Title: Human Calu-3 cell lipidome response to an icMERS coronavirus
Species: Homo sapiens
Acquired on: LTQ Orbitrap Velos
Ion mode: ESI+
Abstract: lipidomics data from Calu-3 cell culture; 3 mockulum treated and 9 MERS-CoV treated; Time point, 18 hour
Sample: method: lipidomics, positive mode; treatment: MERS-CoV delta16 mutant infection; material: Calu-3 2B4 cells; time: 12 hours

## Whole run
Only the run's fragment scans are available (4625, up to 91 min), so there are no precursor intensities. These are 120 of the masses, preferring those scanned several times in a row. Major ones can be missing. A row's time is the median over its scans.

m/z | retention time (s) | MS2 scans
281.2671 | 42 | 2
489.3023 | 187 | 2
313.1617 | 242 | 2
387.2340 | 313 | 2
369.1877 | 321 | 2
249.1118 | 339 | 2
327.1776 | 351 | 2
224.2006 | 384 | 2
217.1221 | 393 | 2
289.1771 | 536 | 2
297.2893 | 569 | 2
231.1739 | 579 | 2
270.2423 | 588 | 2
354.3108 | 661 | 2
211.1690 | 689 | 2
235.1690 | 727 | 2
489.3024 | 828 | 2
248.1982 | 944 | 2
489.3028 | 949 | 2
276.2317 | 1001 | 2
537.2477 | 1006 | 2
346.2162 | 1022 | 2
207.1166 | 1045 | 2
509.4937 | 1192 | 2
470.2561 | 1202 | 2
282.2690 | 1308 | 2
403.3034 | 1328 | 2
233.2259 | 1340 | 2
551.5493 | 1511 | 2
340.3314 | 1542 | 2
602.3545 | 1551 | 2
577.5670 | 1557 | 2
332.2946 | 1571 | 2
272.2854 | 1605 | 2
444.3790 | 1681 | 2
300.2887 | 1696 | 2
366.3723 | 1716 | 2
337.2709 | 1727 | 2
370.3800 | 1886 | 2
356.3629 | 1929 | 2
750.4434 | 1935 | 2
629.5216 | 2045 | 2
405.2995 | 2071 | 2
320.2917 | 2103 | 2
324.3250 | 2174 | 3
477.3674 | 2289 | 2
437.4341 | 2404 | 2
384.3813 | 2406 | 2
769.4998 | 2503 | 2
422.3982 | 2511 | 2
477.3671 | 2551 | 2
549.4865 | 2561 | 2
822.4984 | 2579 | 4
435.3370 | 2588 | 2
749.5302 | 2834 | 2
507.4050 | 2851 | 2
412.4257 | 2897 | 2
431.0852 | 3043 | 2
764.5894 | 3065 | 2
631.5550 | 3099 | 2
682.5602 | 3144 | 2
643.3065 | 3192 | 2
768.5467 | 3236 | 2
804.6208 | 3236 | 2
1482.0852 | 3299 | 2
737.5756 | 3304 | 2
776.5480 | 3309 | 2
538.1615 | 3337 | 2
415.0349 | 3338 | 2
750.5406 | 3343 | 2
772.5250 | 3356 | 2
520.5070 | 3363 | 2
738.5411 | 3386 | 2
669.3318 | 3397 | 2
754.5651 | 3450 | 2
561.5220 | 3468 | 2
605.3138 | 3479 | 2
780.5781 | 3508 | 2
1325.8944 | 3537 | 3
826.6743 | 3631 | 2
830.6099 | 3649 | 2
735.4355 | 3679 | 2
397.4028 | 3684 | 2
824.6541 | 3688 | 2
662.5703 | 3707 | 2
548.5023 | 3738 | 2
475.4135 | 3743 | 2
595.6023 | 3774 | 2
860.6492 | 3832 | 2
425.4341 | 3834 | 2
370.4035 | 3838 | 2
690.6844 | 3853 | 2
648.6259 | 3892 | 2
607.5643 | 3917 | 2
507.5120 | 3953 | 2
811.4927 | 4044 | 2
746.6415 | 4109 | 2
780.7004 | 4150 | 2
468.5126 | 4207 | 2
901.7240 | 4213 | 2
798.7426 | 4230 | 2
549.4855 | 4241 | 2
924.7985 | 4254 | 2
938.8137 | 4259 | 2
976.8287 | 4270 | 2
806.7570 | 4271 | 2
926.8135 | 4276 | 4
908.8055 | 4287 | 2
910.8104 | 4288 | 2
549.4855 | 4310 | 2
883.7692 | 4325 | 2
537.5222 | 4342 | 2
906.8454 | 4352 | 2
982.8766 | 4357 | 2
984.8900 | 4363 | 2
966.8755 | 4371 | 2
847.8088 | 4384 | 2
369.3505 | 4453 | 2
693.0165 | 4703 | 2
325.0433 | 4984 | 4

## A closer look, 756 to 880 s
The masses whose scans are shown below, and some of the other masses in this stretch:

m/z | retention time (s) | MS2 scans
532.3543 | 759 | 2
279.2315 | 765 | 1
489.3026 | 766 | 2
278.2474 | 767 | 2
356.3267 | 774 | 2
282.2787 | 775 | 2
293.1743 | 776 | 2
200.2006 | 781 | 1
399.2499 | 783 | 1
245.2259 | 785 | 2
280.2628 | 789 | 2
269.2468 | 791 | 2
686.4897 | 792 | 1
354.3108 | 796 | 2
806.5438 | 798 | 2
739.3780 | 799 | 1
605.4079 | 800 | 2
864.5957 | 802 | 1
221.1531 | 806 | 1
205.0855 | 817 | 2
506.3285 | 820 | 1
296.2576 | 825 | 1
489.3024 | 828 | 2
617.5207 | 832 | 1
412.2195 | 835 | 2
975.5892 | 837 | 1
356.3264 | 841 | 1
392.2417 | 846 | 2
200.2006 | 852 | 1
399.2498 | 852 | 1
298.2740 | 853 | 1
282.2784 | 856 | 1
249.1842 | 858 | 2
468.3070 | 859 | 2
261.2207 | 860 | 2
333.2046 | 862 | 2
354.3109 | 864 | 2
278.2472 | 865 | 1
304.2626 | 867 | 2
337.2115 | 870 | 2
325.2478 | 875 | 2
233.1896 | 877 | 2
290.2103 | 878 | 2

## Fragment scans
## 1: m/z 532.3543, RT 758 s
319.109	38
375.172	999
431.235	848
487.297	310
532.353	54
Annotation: Losses from the precursor: C2H7N to 487.297. Formula candidates: C31H51NO4P+ 0.17. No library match.

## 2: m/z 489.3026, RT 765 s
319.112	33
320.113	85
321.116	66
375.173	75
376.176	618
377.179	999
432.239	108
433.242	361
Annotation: Tentative composition C29H44O4P+. What was isolated is the M+2 isotope of that ion.

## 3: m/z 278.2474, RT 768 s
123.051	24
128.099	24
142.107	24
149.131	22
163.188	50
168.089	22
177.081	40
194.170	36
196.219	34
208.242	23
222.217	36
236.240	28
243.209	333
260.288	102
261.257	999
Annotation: The ion is C18H32NO+. A better scan would help confirm this. Some main peaks are unassigned, so the spectrum may be mixed.

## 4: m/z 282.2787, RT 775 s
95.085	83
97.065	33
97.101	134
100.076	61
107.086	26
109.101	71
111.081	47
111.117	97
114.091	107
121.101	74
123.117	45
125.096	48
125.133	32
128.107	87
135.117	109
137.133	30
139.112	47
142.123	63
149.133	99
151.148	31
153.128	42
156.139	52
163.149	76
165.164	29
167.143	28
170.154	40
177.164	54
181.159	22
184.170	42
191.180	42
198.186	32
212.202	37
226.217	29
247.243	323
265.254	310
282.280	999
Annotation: A weak lead: FA 18:1 amide, C18H35NO, [M+H]+. Confidence 0.61.
Fragment ions:
  95.085 = C7H11+
  97.065 = C6H9O+
  97.101 = C7H13+
  100.076 = C5H10NO+
  107.086 = C8H11+
  109.101 = C8H13+
  111.081 = C7H11O+
  111.117 = C8H15+
  114.091 = C6H12NO+
  121.101 = C9H13+
  123.117 = C9H15+
  125.096 = C8H13O+
  125.133 = C9H17+
  128.107 = C7H14NO+
  135.117 = C10H15+
  137.133 = C10H17+
  139.112 = C9H15O+
  142.123 = C8H16NO+
  149.133 = C11H17+
  151.148 = C11H19+
  153.128 = C10H17O+
  156.139 = C9H18NO+
  165.164 = C12H21+
  167.143 = C11H19O+
  170.154 = C10H20NO+
  181.159 = C12H21O+
  184.170 = C11H22NO+ (C7H14 lost)
  198.186 = C12H24NO+ (C6H12 lost)
  212.202 = C13H26NO+ (C5H10 lost)
  226.217 = C14H28NO+ (C4H8 lost)
  247.243 = C18H31+ (H2O + NH3 lost)
  265.254 = C18H33O+ (NH3 lost)
  282.280 = C18H36NO+ (precursor)

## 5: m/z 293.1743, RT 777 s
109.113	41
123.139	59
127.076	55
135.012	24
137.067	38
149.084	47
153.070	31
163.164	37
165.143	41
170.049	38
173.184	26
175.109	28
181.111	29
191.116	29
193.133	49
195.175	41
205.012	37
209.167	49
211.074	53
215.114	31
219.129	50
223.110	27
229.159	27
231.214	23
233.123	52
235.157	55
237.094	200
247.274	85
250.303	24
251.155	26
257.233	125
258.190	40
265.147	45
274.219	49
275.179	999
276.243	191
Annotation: Tentative composition C17H25O4+. A better scan would help confirm this. Some main peaks are unassigned, so the spectrum may be mixed.

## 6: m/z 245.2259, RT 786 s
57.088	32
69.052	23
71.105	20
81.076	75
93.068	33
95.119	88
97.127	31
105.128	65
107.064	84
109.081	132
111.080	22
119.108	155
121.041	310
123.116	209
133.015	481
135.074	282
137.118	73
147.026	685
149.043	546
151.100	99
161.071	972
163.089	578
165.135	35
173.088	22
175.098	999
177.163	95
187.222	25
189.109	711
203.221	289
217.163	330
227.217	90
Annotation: The ion is C18H29+. A better scan would help confirm this. Some main peaks are unassigned, so the spectrum may be mixed.

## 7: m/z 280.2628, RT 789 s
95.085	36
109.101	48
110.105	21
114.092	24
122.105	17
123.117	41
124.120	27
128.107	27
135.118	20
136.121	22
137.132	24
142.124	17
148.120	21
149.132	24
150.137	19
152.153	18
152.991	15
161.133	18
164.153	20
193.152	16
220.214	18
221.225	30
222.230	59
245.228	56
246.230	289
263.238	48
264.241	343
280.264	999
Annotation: The ion is C18H34NO+. A better scan would help confirm this.

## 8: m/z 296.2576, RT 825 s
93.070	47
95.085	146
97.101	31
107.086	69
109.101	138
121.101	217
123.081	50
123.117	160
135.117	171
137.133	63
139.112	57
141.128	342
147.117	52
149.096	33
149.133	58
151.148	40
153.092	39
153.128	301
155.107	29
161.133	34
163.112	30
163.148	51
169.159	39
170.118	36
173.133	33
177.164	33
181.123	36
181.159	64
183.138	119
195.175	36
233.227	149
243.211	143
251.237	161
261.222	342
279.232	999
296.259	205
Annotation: The ion is C18H34NO2+. Confidence 0.99.
Fragment ions:
  93.070 = C7H9+
  95.085 = C7H11+
  107.086 = C8H11+
  109.101 = C8H13+
  121.101 = C9H13+
  123.081 = C8H11O+
  123.117 = C9H15+
  135.117 = C10H15+
  137.133 = C10H17+
  139.112 = C9H15O+
  141.128 = C9H17O+
  147.117 = C11H15+
  149.133 = C11H17+
  153.128 = C10H17O+
  163.148 = C12H19+
  181.159 = C12H21O+
  183.138 = C11H19O2+
  233.227 = C17H29+ (CH5NO2 lost)
  243.211 = C18H27+ (2 H2O + NH3 lost)
  251.237 = C17H31O+ (CH3NO lost)
  261.222 = C18H29O+ (H2O + NH3 lost)
  279.232 = C18H31O2+ (NH3 lost)
  296.259 = C18H34NO2+ (precursor)

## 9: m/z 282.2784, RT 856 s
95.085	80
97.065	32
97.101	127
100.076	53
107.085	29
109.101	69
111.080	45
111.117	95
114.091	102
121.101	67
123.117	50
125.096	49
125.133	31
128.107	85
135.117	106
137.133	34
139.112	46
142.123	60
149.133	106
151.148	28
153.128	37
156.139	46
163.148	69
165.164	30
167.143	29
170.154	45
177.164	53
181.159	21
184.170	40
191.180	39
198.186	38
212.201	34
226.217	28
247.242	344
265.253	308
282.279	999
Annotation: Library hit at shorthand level: FA 18:1 amide | C18H35NO | [M+H]+.
Fragment ions:
  95.085 = C7H11+
  97.065 = C6H9O+
  97.101 = C7H13+
  100.076 = C5H10NO+
  107.085 = C8H11+
  109.101 = C8H13+
  111.080 = C7H11O+
  111.117 = C8H15+
  114.091 = C6H12NO+
  121.101 = C9H13+
  123.117 = C9H15+
  125.096 = C8H13O+
  125.133 = C9H17+
  128.107 = C7H14NO+
  135.117 = C10H15+
  137.133 = C10H17+
  139.112 = C9H15O+
  142.123 = C8H16NO+
  149.133 = C11H17+
  151.148 = C11H19+
  153.128 = C10H17O+
  156.139 = C9H18NO+
  165.164 = C12H21+
  167.143 = C11H19O+
  170.154 = C10H20NO+
  181.159 = C12H21O+
  184.170 = C11H22NO+ (C7H14 lost)
  198.186 = C12H24NO+ (C6H12 lost)
  212.201 = C13H26NO+ (C5H10 lost)
  226.217 = C14H28NO+ (C4H8 lost)
  247.242 = C18H31+ (H2O + NH3 lost)
  265.253 = C18H33O+ (NH3 lost)
  282.279 = C18H36NO+ (precursor)

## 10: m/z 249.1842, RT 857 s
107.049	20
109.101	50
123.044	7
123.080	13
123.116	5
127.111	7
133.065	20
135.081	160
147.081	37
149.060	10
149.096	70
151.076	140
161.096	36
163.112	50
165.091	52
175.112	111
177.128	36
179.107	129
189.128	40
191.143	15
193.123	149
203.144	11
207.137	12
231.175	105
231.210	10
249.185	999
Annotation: Likely formula C16H24O2 ([M+H]+, ion C16H25O2+). Confidence 0.98.
Fragment ions:
  107.049 = C7H7O+
  109.101 = C8H13+
  123.044 = C7H7O2+
  123.080 = C8H11O+
  127.111 = C8H15O+
  133.065 = C9H9O+
  135.081 = C9H11O+
  147.081 = C10H11O+
  149.060 = C9H9O2+
  149.096 = C10H13O+
  151.076 = C9H11O2+ (C7H14 lost)
  161.096 = C11H13O+ (C5H12O lost)
  163.112 = C11H15O+ (C5H10O lost)
  165.091 = C10H13O2+ (C6H12 lost)
  175.112 = C12H15O+ (C4H10O lost)
  177.128 = C12H17O+ (C4H8O lost)
  179.107 = C11H15O2+ (C5H10 lost)
  189.128 = C13H17O+ (C3H8O lost)
  191.143 = C13H19O+ (C3H6O lost)
  193.123 = C12H17O2+ (C4H8 lost)
  203.144 = C14H19O+ (C2H6O lost)
  231.175 = C16H23O+ (H2O lost)
  249.185 = C16H25O2+ (precursor)

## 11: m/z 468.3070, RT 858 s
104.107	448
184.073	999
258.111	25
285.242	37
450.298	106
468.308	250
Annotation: [M+H]+ of LPC 14:0, C22H46NO7P (rule-based lipid annotation).
Fragment ions:
  104.107 = C5H14NO+
  184.073 = C5H15NO4P+
  450.298 = C22H45NO6P+ (H2O lost)
  468.308 = C22H47NO7P+ (precursor)

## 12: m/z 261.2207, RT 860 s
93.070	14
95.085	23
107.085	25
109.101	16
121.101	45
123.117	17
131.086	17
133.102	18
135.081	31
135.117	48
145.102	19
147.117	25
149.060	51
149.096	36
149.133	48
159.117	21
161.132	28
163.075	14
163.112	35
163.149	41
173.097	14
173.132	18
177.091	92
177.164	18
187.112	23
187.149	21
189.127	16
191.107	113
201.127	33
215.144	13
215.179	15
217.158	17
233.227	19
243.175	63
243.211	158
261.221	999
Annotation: The ion is C18H29O+. Confidence 1.00.
Fragment ions:
  93.070 = C7H9+
  95.085 = C7H11+
  107.085 = C8H11+
  109.101 = C8H13+
  121.101 = C9H13+
  123.117 = C9H15+
  131.086 = C10H11+
  133.102 = C10H13+
  135.081 = C9H11O+
  135.117 = C10H15+
  145.102 = C11H13+
  147.117 = C11H15+
  149.096 = C10H13O+
  149.133 = C11H17+
  159.117 = C12H15+
  161.132 = C12H17+
  163.112 = C11H15O+ (C7H14 lost)
  163.149 = C12H19+ (C6H10O lost)
  173.132 = C13H17+ (C5H12O lost)
  177.164 = C13H21+ (C5H8O lost)
  187.149 = C14H19+ (C4H10O lost)
  189.127 = C13H17O+ (C5H12 lost)
  215.179 = C16H23+ (C2H6O lost)
  217.158 = C15H21O+ (C3H8 lost)
  233.227 = C17H29+ (CO lost)
  243.211 = C18H27+ (H2O lost)
  261.221 = C18H29O+ (precursor)

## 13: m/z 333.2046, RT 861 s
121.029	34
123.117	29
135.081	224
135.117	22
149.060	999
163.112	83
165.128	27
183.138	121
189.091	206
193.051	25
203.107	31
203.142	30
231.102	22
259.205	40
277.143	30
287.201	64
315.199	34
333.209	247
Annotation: The ion is C20H29O4+. Confidence 0.99.
Fragment ions:
  135.081 = C9H11O+
  149.060 = C9H9O2+
  163.112 = C11H15O+
  183.138 = C11H19O2+
  189.091 = C12H13O2+
  287.201 = C19H27O2+ (CH2O2 lost)
  333.209 = C20H29O4+ (precursor)

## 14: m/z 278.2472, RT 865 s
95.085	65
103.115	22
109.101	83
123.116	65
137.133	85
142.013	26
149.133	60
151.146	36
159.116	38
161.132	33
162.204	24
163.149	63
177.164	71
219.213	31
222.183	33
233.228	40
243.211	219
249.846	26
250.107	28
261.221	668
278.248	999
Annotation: The ion is C18H32NO+. Confidence 0.99.
Fragment ions:
  95.085 = C7H11+
  109.101 = C8H13+
  123.116 = C9H15+
  137.133 = C10H17+
  149.133 = C11H17+
  161.132 = C12H17+
  163.149 = C12H19+
  177.164 = C13H21+
  243.211 = C18H27+ (H2O + NH3 lost)
  261.221 = C18H29O+ (NH3 lost)
  278.248 = C18H32NO+ (precursor)

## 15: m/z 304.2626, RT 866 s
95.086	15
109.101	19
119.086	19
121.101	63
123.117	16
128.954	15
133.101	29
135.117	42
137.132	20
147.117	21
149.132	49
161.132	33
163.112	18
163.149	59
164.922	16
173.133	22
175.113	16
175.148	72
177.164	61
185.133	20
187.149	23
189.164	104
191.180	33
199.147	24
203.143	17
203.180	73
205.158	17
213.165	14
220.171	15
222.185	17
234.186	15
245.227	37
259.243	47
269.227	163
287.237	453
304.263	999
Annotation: The ion is C20H34NO+. Confidence 1.00.
Fragment ions:
  109.101 = C8H13+
  119.086 = C9H11+
  121.101 = C9H13+
  133.101 = C10H13+
  135.117 = C10H15+
  137.132 = C10H17+
  147.117 = C11H15+
  149.132 = C11H17+
  161.132 = C12H17+
  163.149 = C12H19+
  173.133 = C13H17+
  175.148 = C13H19+
  177.164 = C13H21+
  187.149 = C14H19+
  189.164 = C14H21+
  191.180 = C14H23+
  203.180 = C15H23+
  245.227 = C18H29+ (C2H5NO lost)
  259.243 = C19H31+ (CH3NO lost)
  269.227 = C20H29+ (H2O + NH3 lost)
  287.237 = C20H31O+ (NH3 lost)
  304.263 = C20H34NO+ (precursor)

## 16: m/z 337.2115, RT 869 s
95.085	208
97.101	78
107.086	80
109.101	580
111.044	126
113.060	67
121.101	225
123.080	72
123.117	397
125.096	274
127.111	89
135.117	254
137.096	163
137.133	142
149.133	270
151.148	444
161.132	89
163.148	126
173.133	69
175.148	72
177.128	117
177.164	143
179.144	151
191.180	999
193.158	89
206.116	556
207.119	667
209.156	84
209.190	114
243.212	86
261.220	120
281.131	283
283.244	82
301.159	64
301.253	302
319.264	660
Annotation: Fragments with one fitting formula: 173.133 C13H17+, 163.148 C12H19+, 161.132 C12H17+, 151.148 C11H19+, 149.133 C11H17+, 137.133 C10H17+, 137.096 C9H13O+, 135.117 C10H15+, 125.096 C8H13O+, 123.117 C9H15+, 123.080 C8H11O+, 121.101 C9H13+, 113.060 C6H9O2+, 111.044 C6H7O2+, 109.101 C8H13+, 107.086 C8H11+, 97.101 C7H13+, 95.085 C7H11+. No confident formula. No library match.

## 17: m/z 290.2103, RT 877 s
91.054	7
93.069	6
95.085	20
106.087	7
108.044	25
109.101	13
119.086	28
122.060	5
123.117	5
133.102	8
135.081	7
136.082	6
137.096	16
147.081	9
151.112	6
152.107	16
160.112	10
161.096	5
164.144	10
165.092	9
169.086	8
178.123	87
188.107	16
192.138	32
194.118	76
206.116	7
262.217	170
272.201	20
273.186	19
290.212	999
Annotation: The ion is C18H28NO2+. Confidence 0.96.
Fragment ions:
  91.054 = C7H7+
  95.085 = C7H11+
  108.044 = C6H6NO+
  109.101 = C8H13+
  119.086 = C9H11+
  133.102 = C10H13+
  135.081 = C9H11O+
  137.096 = C9H13O+
  147.081 = C10H11O+
  152.107 = C9H14NO+
  160.112 = C11H14N+
  164.144 = C11H18N+
  165.092 = C10H13O2+
  178.123 = C11H16NO+
  188.107 = C12H14NO+
  192.138 = C12H18NO+ (C6H10O lost)
  194.118 = C11H16NO2+ (C7H12 lost)
  262.217 = C17H28NO+ (CO lost)
  272.201 = C18H26NO+ (H2O lost)
  273.186 = C18H25O2+ (NH3 lost)
  290.212 = C18H28NO2+ (precursor)

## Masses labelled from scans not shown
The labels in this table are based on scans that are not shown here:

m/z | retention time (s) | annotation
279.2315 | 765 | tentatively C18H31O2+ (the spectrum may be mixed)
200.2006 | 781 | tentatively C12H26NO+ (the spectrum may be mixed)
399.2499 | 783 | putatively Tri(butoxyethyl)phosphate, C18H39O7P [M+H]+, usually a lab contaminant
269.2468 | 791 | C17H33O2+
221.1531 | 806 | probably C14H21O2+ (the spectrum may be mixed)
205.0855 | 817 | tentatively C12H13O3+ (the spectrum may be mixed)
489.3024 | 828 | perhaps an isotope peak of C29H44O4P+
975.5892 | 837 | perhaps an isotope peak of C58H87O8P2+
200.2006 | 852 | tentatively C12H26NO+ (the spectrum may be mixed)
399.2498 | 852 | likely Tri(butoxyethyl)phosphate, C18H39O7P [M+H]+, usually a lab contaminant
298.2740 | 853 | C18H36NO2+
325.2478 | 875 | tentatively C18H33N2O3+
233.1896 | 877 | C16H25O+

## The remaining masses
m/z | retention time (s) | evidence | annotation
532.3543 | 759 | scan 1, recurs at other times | unknown (perhaps background, or a peak's tail)
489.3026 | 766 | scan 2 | perhaps an isotope peak of C29H44O4P+
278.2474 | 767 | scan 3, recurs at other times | probably C18H32NO+ (the spectrum may be mixed) (perhaps background, or a peak's tail)
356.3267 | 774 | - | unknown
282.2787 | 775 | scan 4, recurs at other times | tentatively FA 18:1 amide, C18H35NO [M+H]+, usually a lab contaminant (perhaps background, or a peak's tail)
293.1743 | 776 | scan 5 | tentatively C17H25O4+ (the spectrum may be mixed)
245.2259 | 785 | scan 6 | probably C18H29+ (the spectrum may be mixed)
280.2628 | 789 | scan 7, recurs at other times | probably C18H34NO+ (perhaps background, or a peak's tail)
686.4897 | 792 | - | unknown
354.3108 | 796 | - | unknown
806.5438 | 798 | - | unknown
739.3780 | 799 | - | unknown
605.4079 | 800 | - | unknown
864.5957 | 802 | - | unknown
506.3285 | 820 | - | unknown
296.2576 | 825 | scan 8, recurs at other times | C18H34NO2+ (perhaps background, or a peak's tail)
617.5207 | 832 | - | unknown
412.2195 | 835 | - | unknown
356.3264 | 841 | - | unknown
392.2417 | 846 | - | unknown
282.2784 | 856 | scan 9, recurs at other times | putatively FA 18:1 amide, C18H35NO [M+H]+, usually a lab contaminant (perhaps background, or a peak's tail)
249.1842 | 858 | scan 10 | probably C16H24O2 [M+H]+
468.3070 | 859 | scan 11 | LPC 14:0, C22H46NO7P [M+H]+
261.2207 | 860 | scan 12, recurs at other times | C18H29O+ (perhaps background, or a peak's tail)
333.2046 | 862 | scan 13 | C20H29O4+
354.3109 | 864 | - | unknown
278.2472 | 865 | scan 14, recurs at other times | C18H32NO+ (perhaps background, or a peak's tail)
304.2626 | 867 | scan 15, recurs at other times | C20H34NO+ (perhaps background, or a peak's tail)
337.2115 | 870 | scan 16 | unknown
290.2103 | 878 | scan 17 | C18H28NO2+